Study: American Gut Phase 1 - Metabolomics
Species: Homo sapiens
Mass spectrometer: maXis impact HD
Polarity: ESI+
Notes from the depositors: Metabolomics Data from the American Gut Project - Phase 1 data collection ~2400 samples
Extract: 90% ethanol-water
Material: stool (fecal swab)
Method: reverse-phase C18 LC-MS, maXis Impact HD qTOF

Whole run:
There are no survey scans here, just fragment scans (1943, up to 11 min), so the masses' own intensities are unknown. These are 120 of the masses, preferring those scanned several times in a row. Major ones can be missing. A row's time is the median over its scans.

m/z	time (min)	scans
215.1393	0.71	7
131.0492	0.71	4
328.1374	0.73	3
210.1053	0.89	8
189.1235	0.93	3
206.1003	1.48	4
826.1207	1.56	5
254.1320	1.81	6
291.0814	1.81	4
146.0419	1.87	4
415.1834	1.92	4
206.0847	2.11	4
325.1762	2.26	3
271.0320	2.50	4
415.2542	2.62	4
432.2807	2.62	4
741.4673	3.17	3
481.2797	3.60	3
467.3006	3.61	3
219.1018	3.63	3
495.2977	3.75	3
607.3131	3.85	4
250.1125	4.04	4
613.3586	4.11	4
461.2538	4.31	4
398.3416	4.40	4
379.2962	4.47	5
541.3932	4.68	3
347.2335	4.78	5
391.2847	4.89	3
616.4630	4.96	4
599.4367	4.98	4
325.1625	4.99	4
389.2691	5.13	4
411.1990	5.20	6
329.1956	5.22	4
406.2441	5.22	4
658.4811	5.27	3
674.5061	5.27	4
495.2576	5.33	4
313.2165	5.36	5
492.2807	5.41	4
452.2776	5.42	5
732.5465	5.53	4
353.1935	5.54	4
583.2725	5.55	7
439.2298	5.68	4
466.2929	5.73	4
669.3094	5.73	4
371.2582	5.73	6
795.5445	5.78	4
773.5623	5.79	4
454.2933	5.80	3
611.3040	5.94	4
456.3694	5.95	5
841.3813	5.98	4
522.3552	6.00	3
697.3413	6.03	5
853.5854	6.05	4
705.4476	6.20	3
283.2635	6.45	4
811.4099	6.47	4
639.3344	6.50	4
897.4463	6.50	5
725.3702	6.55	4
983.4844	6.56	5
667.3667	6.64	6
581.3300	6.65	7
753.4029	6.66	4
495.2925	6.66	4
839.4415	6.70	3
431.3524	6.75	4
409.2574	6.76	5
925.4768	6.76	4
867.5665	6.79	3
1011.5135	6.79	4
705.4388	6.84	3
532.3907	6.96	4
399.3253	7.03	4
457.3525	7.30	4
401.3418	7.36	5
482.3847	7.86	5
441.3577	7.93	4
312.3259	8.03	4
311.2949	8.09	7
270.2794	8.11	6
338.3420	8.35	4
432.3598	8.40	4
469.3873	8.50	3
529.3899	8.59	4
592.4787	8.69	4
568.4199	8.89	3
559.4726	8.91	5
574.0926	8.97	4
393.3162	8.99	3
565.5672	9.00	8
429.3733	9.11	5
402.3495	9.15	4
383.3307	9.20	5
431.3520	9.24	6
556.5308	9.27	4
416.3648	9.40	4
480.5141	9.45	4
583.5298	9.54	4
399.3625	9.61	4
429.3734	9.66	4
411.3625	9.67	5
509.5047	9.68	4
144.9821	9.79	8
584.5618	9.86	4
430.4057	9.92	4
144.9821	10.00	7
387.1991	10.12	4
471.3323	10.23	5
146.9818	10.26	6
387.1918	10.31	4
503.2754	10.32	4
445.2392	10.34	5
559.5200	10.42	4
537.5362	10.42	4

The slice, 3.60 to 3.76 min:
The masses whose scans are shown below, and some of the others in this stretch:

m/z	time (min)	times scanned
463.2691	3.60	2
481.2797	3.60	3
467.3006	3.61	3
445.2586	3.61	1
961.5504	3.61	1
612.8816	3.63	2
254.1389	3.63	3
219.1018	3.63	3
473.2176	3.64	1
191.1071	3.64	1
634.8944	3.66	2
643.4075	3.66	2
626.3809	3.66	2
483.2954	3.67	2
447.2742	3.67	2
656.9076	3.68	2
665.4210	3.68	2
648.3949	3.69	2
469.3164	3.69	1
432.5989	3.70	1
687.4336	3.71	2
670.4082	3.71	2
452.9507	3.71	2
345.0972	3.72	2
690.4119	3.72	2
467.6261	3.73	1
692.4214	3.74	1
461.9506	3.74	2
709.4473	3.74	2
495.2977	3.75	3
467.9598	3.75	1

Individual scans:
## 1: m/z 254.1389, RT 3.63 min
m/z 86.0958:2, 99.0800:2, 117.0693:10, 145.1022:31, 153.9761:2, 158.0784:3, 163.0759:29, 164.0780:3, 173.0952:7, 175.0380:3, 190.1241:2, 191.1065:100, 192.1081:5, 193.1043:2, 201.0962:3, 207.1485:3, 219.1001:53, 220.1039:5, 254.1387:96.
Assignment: [M+NH4]+ of C13H16O4, probably Ibuprofen carboxy acid, CC(Cc1ccc(C(C)C(=O)O)cc1)C(=O)O. (p = 0.90).
Fragment ions:
  117.0693: C9H9+
  163.0759: C10H11O2+
  173.0952: C12H13O+
  191.1065: C12H15O2+
  219.1001: C13H15O3+
  254.1387: C13H20NO4+ precursor
Ranked candidates for C13H16O4 [M+NH4]+:
  Ibuprofen carboxy acid, CC(Cc1ccc(C(C)C(=O)O)cc1)C(=O)O (0.90)
  not listed (0.10)

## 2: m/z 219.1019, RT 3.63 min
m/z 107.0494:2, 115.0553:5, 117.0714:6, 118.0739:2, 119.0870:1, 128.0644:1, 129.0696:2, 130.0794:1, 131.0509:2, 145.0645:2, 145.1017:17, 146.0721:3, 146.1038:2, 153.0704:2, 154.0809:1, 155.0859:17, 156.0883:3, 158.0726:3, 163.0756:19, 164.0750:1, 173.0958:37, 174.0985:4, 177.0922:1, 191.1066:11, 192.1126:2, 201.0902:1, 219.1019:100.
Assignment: Elutes with scan 1, and together they fit one molecule, C13H16O4, as [M+NH4]+ there and [M+H-H2O]+ here. That would make the ion C13H15O3+.
Fragment ions:
  107.0494: C7H7O+
  129.0696: C10H9+
  145.0645: C10H9O+
  145.1017: C11H13+
  153.0704: C12H9+
  155.0859: C12H11+
  163.0756: C10H11O2+
  173.0958: C12H13O+
  191.1066: C12H15O2+
  219.1019: C13H15O3+ precursor

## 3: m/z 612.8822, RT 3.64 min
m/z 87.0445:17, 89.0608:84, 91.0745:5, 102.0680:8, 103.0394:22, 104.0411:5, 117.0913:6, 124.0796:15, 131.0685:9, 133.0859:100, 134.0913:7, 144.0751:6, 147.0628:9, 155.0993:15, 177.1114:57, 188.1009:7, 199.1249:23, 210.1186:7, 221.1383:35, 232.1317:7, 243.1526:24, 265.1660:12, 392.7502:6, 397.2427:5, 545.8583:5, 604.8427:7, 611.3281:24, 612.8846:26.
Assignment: Low-mass fragments fit 117.0913 C6H13O2+, 103.0394 C4H7O3+, 91.0745 C4H11O2+, 87.0445 C4H7O2+. Formula: undetermined. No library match.

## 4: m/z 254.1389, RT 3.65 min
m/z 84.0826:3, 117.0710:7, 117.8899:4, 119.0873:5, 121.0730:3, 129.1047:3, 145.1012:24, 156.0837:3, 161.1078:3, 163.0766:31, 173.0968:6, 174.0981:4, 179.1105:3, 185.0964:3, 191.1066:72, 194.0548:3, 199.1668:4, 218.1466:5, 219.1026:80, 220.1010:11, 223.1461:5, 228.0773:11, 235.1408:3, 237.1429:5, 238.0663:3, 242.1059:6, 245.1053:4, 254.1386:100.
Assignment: Tentative composition C13H20NO4+. A better scan would help confirm this.

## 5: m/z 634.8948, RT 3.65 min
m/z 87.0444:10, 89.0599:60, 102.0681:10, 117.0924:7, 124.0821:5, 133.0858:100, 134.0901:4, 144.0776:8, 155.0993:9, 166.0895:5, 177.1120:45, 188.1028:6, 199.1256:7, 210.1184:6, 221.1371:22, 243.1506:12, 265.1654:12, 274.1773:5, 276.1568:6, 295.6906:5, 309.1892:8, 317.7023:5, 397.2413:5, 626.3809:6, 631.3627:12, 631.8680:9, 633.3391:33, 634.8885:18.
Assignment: Low-mass fragments fit 89.0599 C4H9O2+, 87.0444 C4H7O2+. Formula: undetermined. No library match.

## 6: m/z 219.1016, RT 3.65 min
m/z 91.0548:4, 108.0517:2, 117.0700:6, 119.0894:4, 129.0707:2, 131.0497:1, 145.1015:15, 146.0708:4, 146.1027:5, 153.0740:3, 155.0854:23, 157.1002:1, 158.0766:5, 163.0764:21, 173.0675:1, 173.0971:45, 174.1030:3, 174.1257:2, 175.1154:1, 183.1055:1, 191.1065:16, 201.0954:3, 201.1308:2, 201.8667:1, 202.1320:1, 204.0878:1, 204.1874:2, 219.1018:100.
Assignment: Appears at about the same time as scan 1, and the two masses fit one molecule, C13H16O4, as [M+NH4]+ there and [M+H-H2O]+ here. So this ion is probably C13H15O3+.

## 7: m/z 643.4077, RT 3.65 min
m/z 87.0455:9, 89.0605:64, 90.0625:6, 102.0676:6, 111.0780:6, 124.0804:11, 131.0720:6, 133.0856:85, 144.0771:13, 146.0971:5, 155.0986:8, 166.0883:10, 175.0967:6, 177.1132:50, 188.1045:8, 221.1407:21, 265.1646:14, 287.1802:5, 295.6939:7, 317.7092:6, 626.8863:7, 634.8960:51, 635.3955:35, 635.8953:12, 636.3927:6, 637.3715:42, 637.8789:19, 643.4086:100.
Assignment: Tentative composition C34H59O11+. A better scan would help confirm this.

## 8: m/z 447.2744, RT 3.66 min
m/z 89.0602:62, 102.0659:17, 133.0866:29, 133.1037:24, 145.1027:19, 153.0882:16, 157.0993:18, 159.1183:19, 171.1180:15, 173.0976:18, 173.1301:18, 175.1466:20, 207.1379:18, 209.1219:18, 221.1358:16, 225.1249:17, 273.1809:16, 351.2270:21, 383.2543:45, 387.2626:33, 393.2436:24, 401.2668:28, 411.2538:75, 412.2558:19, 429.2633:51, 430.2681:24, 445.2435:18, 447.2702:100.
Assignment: The ion is C26H39O6+.

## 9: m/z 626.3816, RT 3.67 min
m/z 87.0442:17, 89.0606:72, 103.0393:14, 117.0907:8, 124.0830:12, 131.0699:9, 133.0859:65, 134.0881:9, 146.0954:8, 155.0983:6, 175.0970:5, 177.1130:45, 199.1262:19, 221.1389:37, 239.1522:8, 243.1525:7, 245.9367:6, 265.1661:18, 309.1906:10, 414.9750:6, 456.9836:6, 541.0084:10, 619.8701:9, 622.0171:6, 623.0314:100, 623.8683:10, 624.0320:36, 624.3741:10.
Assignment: Low-mass fragments fit 146.0954 C10H12N+, 103.0393 C4H7O3+, 87.0442 C4H7O2+. Formula: undetermined. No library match.

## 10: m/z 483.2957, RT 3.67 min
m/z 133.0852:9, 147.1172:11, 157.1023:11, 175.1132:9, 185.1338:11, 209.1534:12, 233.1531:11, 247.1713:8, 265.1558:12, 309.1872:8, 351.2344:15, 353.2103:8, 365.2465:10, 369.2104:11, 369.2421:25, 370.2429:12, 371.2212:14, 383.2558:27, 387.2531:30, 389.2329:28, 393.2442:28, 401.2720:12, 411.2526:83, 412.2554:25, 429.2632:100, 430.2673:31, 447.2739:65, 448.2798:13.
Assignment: Ion C26H43O8+, likely [M+H]+ of C26H42O8; structure open. (p = 0.84).
Fragment ions:
  147.1172: C11H15+
  209.1534: C13H21O2+
  233.1531: C15H21O2+
  353.2103: C23H29O3+
  365.2465: C25H33O2+
  369.2421: C24H33O3+
  371.2212: C23H31O4+
  383.2558: C25H35O3+
  387.2531: C24H35O4+
  389.2329: C23H33O5+
  411.2526: C26H35O4+
  429.2632: C26H37O5+
  447.2739: C26H39O6+

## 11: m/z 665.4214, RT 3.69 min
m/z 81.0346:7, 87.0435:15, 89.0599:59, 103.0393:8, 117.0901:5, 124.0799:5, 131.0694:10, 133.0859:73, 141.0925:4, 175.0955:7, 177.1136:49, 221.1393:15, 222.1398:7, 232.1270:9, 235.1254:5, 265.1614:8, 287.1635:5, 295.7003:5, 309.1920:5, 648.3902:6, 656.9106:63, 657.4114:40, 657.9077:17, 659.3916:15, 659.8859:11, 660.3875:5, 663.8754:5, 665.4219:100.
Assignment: Tentative composition C32H66KO11+. A better scan would help confirm this.

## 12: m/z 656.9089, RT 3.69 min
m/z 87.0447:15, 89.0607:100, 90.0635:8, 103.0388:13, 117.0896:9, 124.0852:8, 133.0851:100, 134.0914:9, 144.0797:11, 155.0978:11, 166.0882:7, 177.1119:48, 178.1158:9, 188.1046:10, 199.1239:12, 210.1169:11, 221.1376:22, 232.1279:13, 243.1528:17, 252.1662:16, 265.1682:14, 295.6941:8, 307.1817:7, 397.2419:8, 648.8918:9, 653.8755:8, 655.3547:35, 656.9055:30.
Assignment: Low-mass fragments fit 144.0797 C10H10N+, 103.0388 C4H7O3+, 87.0447 C4H7O2+. Formula: undetermined. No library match.

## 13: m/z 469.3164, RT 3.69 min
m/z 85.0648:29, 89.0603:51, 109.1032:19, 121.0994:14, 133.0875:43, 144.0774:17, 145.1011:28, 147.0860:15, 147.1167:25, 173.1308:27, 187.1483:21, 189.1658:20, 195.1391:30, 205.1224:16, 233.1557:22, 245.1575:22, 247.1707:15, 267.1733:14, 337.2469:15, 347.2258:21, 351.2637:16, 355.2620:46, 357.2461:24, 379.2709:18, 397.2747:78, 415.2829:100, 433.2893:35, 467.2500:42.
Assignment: Tentative composition C26H45O7+.

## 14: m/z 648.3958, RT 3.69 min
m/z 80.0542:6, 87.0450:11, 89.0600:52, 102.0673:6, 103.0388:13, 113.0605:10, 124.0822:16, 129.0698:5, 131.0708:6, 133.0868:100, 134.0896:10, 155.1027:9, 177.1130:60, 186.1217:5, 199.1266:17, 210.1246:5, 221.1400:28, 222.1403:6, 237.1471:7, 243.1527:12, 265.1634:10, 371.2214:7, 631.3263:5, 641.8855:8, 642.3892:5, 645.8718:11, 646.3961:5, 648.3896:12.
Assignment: Tentative composition C32H58NO12+. A better scan would help confirm this.

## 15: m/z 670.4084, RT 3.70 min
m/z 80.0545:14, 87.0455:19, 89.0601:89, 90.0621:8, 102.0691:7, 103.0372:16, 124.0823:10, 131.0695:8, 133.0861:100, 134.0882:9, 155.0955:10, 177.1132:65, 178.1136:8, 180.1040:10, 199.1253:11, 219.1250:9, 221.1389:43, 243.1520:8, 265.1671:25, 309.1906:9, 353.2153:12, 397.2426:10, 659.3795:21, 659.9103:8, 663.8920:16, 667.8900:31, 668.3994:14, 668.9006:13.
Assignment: Low-mass fragments fit 89.0601 C4H9O2+. Formula: undetermined. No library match.

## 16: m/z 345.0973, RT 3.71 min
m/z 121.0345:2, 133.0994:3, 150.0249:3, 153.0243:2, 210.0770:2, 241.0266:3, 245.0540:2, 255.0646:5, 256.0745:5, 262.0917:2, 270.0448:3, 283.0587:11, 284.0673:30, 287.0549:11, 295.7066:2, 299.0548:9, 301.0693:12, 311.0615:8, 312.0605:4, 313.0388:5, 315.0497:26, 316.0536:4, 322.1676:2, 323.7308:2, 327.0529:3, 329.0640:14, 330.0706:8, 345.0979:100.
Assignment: Ion C18H17O7+, likely [M+H]+ of C18H16O7; structure open. (p = 0.84).
Fragment ions:
  255.0646: C15H11O4+
  283.0587: C16H11O5+
  284.0673: C16H12O5+•
  287.0549: C15H11O6+
  299.0548: C16H11O6+
  301.0693: C16H13O6+
  312.0605: C17H12O6+•
  315.0497: C16H11O7+
  329.0640: C17H13O7+
  345.0979: C18H17O7+ precursor
Ranked candidates for C18H16O7 [M+H]+:
  Cirsilineol, COc1cc(-c2cc(=O)c3c(O)c(OC)c(OC)cc3o2)ccc1O (0.11)
  COc1cc(-c2cc(=O)c3c(O)c(OC)ccc3o2)cc(O)c1OC (0.03)
  not listed (0.86)

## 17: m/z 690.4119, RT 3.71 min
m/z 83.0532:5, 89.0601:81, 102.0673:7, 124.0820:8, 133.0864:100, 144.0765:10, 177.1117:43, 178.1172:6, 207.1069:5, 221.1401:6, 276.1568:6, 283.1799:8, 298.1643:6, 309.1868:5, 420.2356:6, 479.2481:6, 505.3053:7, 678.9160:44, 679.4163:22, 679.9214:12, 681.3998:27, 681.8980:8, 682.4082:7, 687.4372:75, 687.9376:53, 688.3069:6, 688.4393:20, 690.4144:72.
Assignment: Low-mass fragments fit 89.0601 C4H9O2+. Formula: undetermined. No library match.

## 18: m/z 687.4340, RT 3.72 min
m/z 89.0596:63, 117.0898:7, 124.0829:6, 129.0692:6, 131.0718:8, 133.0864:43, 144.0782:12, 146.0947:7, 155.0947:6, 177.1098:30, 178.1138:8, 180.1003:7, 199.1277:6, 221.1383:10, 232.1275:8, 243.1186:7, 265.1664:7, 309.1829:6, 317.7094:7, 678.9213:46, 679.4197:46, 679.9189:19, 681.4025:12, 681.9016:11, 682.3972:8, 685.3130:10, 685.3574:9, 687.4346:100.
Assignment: Low-mass fragments fit 129.0692 C10H9+, 89.0596 C4H9O2+. Formula: undetermined. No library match.

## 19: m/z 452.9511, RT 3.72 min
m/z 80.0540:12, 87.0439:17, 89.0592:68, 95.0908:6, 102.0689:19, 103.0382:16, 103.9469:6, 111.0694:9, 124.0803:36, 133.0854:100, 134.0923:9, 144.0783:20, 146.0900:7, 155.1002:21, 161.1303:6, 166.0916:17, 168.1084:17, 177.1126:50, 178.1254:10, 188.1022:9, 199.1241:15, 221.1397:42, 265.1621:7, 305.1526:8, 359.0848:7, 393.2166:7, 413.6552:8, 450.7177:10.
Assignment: Low-mass fragments fit 103.0382 C4H7O3+, 89.0592 C4H9O2+, 87.0439 C4H7O2+. Formula candidates: C12H17BrCl2KN4O3+ 0.24. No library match.

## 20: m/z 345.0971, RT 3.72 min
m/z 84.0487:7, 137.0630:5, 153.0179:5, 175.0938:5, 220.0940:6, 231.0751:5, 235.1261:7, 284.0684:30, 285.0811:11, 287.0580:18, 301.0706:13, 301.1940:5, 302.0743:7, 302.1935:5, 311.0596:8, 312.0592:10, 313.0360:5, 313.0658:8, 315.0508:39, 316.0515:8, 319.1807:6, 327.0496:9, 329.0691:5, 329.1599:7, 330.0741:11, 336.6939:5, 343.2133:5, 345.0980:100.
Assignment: Ion C18H17O7+, likely [M+H]+ of C18H16O7; structure open.

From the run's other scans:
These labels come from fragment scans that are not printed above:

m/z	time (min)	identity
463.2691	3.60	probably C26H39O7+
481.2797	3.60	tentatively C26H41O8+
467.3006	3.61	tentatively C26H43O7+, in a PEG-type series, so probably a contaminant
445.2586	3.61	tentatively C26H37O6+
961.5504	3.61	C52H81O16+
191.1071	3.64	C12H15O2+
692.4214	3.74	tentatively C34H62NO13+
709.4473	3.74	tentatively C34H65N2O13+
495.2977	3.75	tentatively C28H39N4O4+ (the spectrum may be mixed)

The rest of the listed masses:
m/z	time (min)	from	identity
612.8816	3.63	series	probably an ethoxylated polymer, one of a series with steps of C2H4O
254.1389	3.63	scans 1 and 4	likely Ibuprofen carboxy acid, C13H16O4 [M+NH4]+
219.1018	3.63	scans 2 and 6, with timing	probably [M+H-H2O]+ of the molecule that gives 254.1389 (likely Ibuprofen carboxy acid)
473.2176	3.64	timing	probably [2M+H]+ of the molecule that gives 254.1389 (likely Ibuprofen carboxy acid)
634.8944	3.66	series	probably an ethoxylated polymer, one of a series with steps of C2H4O
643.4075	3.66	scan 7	tentatively C34H59O11+, in a PEG-type series, so probably a contaminant
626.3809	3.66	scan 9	no label
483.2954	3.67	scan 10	probably C26H42O8 [M+H]+
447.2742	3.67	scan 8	probably C26H39O6+, in a PEG-type series, so probably a contaminant
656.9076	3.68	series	probably an ethoxylated polymer, one of a series with steps of C2H4O
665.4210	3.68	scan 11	tentatively C32H66KO11+, in a PEG-type series, so probably a contaminant
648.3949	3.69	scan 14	tentatively C32H58NO12+
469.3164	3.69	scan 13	tentatively C26H45O7+
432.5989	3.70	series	probably an ethoxylated polymer, one of a series with steps of C2H4O
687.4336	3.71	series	probably an ethoxylated polymer, one of a series with steps of C2H4O
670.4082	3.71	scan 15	no label
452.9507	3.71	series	probably an ethoxylated polymer, one of a series with steps of C2H4O
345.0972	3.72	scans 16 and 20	probably C18H16O7 [M+H]+
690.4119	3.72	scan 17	no label
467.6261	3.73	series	probably an ethoxylated polymer, one of a series with steps of C2H4O
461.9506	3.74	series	probably an ethoxylated polymer, one of a series with steps of C2H4O
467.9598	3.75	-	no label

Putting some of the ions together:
- At 3.63 min, 3 masses probably come from one molecule, likely Ibuprofen carboxy acid (C13H16O4): 254.1389 [M+NH4]+, 219.1018 [M+H-H2O]+ and 473.2176 [2M+H]+.